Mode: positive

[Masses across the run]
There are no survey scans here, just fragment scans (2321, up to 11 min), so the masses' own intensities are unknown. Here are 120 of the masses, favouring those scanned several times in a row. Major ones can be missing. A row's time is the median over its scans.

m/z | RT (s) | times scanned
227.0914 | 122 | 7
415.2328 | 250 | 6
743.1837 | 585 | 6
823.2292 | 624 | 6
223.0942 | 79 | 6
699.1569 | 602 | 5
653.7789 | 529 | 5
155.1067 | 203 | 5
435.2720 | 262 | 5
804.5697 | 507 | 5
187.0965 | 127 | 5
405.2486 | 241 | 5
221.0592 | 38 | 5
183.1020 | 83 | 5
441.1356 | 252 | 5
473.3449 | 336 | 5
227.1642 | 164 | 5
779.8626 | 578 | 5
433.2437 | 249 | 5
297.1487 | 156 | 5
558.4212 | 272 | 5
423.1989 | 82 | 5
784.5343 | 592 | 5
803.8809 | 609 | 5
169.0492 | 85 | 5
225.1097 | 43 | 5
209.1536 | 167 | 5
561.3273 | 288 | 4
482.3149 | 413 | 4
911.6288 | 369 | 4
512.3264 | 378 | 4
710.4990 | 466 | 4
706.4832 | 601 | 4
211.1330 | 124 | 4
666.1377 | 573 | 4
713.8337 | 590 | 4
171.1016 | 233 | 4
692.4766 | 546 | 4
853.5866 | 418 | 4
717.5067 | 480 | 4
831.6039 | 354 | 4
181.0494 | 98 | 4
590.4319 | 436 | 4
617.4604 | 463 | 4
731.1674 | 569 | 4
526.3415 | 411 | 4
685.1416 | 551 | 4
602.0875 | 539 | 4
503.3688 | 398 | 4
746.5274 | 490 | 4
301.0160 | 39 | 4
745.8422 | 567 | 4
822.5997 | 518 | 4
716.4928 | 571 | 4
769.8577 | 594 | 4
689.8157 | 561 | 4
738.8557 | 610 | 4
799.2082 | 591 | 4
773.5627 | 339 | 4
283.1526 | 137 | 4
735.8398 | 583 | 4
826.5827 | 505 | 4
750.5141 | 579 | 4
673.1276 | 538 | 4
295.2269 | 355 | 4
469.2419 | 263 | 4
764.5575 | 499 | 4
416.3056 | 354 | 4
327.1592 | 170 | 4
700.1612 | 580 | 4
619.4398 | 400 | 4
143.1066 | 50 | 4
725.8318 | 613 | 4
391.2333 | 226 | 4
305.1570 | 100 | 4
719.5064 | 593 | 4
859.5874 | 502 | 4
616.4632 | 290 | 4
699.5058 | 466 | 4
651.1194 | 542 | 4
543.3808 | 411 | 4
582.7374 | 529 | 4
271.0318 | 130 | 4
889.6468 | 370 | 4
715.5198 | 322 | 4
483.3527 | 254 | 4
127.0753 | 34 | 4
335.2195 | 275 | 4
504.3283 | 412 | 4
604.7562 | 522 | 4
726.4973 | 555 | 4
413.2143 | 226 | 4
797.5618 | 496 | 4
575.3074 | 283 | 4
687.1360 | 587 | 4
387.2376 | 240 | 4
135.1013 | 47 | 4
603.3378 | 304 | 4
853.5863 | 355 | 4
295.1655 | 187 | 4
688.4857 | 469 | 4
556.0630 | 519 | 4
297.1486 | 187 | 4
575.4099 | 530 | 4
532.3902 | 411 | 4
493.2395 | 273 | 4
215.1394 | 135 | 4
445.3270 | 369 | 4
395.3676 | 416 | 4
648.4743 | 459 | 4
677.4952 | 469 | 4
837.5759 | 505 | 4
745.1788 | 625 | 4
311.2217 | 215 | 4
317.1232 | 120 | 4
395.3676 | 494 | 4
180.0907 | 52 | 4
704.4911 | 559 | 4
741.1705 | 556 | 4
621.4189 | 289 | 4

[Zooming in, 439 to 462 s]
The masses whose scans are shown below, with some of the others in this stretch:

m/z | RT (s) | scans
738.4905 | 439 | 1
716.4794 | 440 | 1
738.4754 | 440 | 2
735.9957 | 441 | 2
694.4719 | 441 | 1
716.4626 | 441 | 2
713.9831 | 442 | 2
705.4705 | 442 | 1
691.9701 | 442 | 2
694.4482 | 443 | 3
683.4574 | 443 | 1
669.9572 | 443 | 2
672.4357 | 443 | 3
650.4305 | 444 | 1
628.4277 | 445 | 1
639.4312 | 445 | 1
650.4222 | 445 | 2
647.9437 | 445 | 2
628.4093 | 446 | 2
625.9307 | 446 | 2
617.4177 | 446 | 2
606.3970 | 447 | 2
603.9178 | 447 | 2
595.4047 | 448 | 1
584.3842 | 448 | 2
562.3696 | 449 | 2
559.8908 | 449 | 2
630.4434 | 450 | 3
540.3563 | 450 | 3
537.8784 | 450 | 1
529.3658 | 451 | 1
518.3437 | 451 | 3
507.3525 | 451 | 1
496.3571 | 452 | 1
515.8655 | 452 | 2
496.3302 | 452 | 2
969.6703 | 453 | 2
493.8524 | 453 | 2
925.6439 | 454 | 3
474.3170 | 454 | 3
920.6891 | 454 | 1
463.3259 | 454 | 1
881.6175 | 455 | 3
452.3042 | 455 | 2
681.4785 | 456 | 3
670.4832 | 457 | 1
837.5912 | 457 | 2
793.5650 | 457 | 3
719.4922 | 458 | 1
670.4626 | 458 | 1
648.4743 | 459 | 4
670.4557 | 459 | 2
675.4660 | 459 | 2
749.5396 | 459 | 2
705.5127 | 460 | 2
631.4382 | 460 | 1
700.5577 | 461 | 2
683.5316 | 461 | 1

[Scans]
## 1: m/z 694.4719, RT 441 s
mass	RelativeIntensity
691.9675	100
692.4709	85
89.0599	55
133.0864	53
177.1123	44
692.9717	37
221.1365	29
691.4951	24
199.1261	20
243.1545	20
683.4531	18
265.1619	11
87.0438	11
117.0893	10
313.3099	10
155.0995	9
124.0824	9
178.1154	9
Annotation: Fragments with one fitting formula: 133.0864 C6H13O3+, 89.0599 C4H9O2+, 87.0438 C4H7O2+. Commonly read as 133.0864 (polyethylene glycol unit), 89.0599 (polyethylene glycol unit), though other structures fit.

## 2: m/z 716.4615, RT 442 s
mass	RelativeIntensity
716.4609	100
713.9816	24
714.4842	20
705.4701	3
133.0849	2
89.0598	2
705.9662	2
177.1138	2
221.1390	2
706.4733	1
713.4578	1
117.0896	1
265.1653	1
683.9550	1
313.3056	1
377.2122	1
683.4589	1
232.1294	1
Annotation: Ion formula probably C34H70NO12S+. This scan alone may not settle the call.

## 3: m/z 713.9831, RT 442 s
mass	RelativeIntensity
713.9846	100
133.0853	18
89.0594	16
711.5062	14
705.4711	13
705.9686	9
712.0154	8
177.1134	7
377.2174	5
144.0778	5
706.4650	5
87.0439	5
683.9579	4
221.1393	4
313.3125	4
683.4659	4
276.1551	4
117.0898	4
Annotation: Fragments with one fitting formula: 89.0594 C4H9O2+, 87.0439 C4H7O2+. Commonly read as 89.0594 (polyethylene glycol unit), though other structures fit.

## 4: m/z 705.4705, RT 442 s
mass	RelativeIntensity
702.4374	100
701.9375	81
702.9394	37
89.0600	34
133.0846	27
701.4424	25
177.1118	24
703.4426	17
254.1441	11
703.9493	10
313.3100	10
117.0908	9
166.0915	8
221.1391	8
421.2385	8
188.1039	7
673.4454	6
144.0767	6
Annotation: Fragments with one fitting formula: 144.0767 C5H10N3O2+, 117.0908 C6H13O2+, 89.0600 C4H9O2+. Commonly read as 89.0600 (polyethylene glycol unit), though other structures fit.

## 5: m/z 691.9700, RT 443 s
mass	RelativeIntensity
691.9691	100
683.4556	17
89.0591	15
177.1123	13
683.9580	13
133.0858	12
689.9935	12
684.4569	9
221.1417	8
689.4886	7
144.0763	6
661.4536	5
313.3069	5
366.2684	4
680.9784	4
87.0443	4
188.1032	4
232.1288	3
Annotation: Fragments with one fitting formula: 144.0763 C5H10N3O2+, 133.0858 C6H13O3+, 89.0591 C4H9O2+, 87.0443 C4H7O2+. Commonly read as 133.0858 (polyethylene glycol unit), 89.0591 (polyethylene glycol unit), though other structures fit.

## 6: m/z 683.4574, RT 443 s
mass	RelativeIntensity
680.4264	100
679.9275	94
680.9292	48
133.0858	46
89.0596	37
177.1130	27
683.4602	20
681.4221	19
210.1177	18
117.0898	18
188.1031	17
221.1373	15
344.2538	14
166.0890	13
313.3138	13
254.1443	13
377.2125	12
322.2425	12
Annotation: Fragments with one fitting formula: 133.0858 C6H13O3+, 89.0596 C4H9O2+. Commonly read as 133.0858 (polyethylene glycol unit), 89.0596 (polyethylene glycol unit), though other structures fit.

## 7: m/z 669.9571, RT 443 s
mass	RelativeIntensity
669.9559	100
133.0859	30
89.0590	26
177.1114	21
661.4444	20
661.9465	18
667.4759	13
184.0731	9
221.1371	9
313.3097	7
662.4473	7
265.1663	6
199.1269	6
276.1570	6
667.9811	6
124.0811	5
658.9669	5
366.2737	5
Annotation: Fragments with one fitting formula: 133.0859 C6H13O3+, 89.0590 C4H9O2+. Commonly read as 133.0859 (polyethylene glycol unit), 89.0590 (polyethylene glycol unit), though other structures fit.

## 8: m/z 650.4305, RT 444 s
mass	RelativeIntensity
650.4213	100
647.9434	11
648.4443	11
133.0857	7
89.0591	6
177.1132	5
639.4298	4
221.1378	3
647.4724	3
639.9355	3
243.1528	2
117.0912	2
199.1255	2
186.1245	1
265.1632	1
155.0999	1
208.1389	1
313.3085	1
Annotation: Fragments with one fitting formula: 133.0857 C6H13O3+, 117.0912 C6H13O2+, 89.0591 C4H9O2+. Commonly read as 133.0857 (polyethylene glycol unit), 89.0591 (polyethylene glycol unit), though other structures fit.

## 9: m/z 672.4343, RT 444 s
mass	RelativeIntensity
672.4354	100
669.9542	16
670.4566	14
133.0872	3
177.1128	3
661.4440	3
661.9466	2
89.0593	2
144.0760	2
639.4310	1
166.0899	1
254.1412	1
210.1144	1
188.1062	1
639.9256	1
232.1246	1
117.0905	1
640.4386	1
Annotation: Fragments with one fitting formula: 144.0760 C5H10N3O2+, 117.0905 C6H13O2+, 89.0593 C4H9O2+.

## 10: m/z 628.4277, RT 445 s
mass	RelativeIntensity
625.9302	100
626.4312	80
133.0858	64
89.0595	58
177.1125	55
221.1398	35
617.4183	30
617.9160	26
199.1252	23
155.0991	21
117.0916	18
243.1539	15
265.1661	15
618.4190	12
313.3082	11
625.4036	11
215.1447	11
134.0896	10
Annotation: Fragments with one fitting formula: 133.0858 C6H13O3+, 89.0595 C4H9O2+. Commonly read as 133.0858 (polyethylene glycol unit), 89.0595 (polyethylene glycol unit), though other structures fit.

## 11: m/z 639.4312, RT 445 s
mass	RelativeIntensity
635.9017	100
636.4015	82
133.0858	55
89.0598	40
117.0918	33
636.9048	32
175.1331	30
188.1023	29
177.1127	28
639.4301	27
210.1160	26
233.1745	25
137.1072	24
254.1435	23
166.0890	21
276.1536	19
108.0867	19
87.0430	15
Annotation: Fragments with one fitting formula: 137.1072 C8H13N2+, 133.0858 C6H13O3+, 89.0598 C4H9O2+. Commonly read as 133.0858 (polyethylene glycol unit), 89.0598 (polyethylene glycol unit), though other structures fit.

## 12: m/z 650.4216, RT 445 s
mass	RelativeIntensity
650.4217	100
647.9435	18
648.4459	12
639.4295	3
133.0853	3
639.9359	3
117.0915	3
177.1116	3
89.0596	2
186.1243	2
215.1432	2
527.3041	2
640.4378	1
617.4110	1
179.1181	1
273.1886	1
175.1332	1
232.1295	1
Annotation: Fragments with one fitting formula: 117.0915 C6H13O2+, 89.0596 C4H9O2+.

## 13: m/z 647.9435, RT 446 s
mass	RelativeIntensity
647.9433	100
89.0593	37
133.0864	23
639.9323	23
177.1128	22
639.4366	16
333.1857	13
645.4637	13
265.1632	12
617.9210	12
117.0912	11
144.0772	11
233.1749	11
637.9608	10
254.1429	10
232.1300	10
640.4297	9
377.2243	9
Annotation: Fragments with one fitting formula: 133.0864 C6H13O3+, 117.0912 C6H13O2+, 89.0593 C4H9O2+. Commonly read as 133.0864 (polyethylene glycol unit), 89.0593 (polyethylene glycol unit), though other structures fit.

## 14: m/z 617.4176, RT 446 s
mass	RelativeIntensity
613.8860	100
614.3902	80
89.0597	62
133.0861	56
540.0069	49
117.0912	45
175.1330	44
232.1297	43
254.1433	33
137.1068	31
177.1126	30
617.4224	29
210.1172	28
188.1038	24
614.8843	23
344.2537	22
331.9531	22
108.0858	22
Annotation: Fragments with one fitting formula: 137.1068 C8H13N2+, 133.0861 C6H13O3+, 117.0912 C6H13O2+, 89.0597 C4H9O2+. Commonly read as 133.0861 (polyethylene glycol unit), 89.0597 (polyethylene glycol unit), though other structures fit.

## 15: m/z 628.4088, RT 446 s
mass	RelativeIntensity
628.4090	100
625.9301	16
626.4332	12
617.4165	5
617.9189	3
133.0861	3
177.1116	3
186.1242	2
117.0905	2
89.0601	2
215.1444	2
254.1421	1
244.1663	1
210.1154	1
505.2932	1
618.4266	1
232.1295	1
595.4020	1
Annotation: Ion formula probably C30H62NO10S+. This scan alone may not settle the call.

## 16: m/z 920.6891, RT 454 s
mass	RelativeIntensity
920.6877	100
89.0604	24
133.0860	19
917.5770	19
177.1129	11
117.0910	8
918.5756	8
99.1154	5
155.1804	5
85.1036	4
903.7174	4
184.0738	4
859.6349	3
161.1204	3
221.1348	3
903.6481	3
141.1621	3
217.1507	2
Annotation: Ion C46H98NO16+, likely [M+NH4]+ of C46H94O16; structure open. This scan alone may not settle the call.
Chance of each structure for C46H94O16 [M+NH4]+:
  CCCCCCCCCCCCCCCCOCCOCCOCCOCCOCCOCCOCCOCCOCCOCCOCCOCCOCCOCCOCCO: 16%
  not listed: 84%
Peak formulas, by exact mass:
  m/z 89.0604 C4H9O2+
  m/z 117.0910 C6H13O2+
  m/z 133.0860 C6H13O3+
  m/z 161.1204 C11H15N+•
  m/z 177.1129 C8H17O4+
  m/z 859.6349 C44H91O15+ loss of C2H7NO
  m/z 920.6877 C46H98NO16+ precursor

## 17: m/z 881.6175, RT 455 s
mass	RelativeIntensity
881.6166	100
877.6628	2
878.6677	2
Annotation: Ion formula probably C44H90NaO15+. This ion alone may not settle the call.

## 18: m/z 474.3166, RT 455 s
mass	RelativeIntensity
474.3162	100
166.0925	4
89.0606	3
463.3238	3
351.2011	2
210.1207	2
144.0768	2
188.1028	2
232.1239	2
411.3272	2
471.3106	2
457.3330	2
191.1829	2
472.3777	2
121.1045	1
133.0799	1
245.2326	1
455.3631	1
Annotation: Fragments with one fitting formula: 144.0768 C5H10N3O2+.

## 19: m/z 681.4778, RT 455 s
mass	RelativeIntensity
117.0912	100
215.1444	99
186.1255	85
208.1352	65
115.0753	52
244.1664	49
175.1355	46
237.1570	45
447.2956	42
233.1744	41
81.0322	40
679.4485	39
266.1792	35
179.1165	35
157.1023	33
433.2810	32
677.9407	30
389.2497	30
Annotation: Fragments with one fitting formula: 117.0912 C6H13O2+, 115.0753 C6H11O2+.

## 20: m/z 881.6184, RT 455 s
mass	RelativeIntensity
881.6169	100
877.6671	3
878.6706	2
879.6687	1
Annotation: Ion formula probably C44H90NaO15+. This ion alone may not settle the call.

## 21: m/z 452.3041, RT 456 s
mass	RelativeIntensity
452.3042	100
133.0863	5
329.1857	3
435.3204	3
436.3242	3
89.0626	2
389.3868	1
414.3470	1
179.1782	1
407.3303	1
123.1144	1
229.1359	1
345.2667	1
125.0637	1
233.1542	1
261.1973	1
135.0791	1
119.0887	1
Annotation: Fragments with one fitting formula: 133.0863 C6H13O3+. Commonly read as 133.0863 (polyethylene glycol unit), though other structures fit.

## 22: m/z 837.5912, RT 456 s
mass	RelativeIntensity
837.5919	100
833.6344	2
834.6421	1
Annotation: Ion formula probably C42H86NaO14+. This ion alone may not settle the call.

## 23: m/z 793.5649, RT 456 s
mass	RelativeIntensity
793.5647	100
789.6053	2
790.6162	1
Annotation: Ion formula probably C40H82NaO13+. This ion alone may not settle the call.

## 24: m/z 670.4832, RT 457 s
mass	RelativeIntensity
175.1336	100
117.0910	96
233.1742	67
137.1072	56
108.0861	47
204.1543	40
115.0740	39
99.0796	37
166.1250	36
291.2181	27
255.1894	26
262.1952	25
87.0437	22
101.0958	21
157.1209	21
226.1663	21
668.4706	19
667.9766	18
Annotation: Fragments with one fitting formula: 137.1072 C8H13N2+, 117.0910 C6H13O2+, 101.0958 C6H13O+, 87.0437 C4H7O2+.

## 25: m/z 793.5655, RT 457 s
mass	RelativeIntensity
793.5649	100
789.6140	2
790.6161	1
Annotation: Ion formula probably C40H82NaO13+. This ion alone may not settle the call.

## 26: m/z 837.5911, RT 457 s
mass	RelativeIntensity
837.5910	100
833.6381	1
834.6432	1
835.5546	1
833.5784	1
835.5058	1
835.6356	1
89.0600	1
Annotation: Ion formula probably C42H86NaO14+. This ion alone may not settle the call.

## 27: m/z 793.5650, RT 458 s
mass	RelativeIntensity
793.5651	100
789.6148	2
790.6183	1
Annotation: Ion formula probably C40H82NaO13+. This ion alone may not settle the call.

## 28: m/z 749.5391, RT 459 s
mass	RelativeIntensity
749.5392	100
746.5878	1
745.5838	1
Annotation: Ion formula probably C38H78NaO12+. This ion alone may not settle the call.

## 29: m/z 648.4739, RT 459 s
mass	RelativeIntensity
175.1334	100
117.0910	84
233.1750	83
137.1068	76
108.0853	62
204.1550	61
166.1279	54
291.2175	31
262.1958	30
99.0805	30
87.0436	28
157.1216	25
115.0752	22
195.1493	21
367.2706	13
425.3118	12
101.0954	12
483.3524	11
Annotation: Fragments with one fitting formula: 137.1068 C8H13N2+, 117.0910 C6H13O2+, 115.0752 C6H11O2+, 99.0805 C6H11O+, 87.0436 C4H7O2+.

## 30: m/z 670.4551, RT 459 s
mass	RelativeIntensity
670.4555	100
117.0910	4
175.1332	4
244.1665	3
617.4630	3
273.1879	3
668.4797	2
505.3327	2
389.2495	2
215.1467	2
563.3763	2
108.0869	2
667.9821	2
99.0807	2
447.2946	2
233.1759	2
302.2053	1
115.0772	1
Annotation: Fragments with one fitting formula: 117.0910 C6H13O2+, 99.0807 C6H11O+.

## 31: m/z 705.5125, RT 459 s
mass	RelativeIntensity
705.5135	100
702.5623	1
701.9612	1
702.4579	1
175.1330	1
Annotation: Ion formula probably C36H74NaO11+. This ion alone may not settle the call.

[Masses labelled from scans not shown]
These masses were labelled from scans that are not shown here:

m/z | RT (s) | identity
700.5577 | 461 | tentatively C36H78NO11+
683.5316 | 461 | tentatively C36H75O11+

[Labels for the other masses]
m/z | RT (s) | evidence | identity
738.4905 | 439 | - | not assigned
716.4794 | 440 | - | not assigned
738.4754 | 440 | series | probably an ethoxylated polymer, one of a series with steps of C2H4O
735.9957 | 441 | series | probably an ethoxylated polymer, one of a series with steps of C2H4O
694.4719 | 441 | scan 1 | not assigned
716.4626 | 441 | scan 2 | tentatively C34H70NO12S+, in a PEG-type series, so probably a contaminant
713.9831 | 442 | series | probably an ethoxylated polymer, one of a series with steps of C2H4O
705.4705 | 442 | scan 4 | not assigned
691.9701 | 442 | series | probably an ethoxylated polymer, one of a series with steps of C2H4O
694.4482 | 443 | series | probably an ethoxylated polymer, one of a series with steps of C2H4O
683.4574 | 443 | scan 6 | not assigned
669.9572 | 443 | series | probably an ethoxylated polymer, one of a series with steps of C2H4O
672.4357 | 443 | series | probably an ethoxylated polymer, one of a series with steps of C2H4O
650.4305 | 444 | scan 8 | not assigned
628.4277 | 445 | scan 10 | not assigned
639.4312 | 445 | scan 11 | not assigned
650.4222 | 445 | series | probably an ethoxylated polymer, one of a series with steps of C2H4O
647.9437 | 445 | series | probably an ethoxylated polymer, one of a series with steps of C2H4O
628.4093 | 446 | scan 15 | tentatively C30H62NO10S+, in a PEG-type series, so probably a contaminant
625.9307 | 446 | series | probably an ethoxylated polymer, one of a series with steps of C2H4O
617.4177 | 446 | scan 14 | not assigned
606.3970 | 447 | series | probably an ethoxylated polymer, one of a series with steps of C2H4O
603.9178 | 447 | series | probably an ethoxylated polymer, one of a series with steps of C2H4O
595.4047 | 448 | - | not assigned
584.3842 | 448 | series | probably an ethoxylated polymer, one of a series with steps of C2H4O
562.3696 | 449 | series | probably an ethoxylated polymer, one of a series with steps of C2H4O
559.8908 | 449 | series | probably an ethoxylated polymer, one of a series with steps of C2H4O
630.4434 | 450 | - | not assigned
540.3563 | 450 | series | probably an ethoxylated polymer, one of a series with steps of C2H4O
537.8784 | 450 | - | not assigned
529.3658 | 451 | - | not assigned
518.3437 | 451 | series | probably an ethoxylated polymer, one of a series with steps of C2H4O
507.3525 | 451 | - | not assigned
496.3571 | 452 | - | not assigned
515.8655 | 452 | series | probably an ethoxylated polymer, one of a series with steps of C2H4O
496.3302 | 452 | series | probably an ethoxylated polymer, one of a series with steps of C2H4O
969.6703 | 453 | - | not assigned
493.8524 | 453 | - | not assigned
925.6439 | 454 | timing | probably [M+Na]+ of the molecule that gives 920.6891 (C46H94O16)
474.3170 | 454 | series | probably an ethoxylated polymer, one of a series with steps of C2H4O
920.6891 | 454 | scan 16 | probably C46H94O16 [M+NH4]+
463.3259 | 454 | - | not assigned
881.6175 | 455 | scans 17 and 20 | tentatively C44H90NaO15+
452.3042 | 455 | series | probably an ethoxylated polymer, one of a series with steps of C2H4O
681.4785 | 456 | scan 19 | not assigned
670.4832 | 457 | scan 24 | not assigned
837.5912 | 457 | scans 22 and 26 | tentatively C42H86NaO14+
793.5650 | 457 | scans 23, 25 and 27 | tentatively C40H82NaO13+
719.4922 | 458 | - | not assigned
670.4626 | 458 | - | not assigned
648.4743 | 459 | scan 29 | not assigned
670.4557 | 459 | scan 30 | not assigned
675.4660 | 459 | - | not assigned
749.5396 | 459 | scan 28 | tentatively C38H78NaO12+
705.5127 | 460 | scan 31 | tentatively C36H74NaO11+
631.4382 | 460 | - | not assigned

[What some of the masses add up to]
- At 454 s, 2 masses probably come from one molecule, C46H94O16: 920.6891 [M+NH4]+ and 925.6439 [M+Na]+.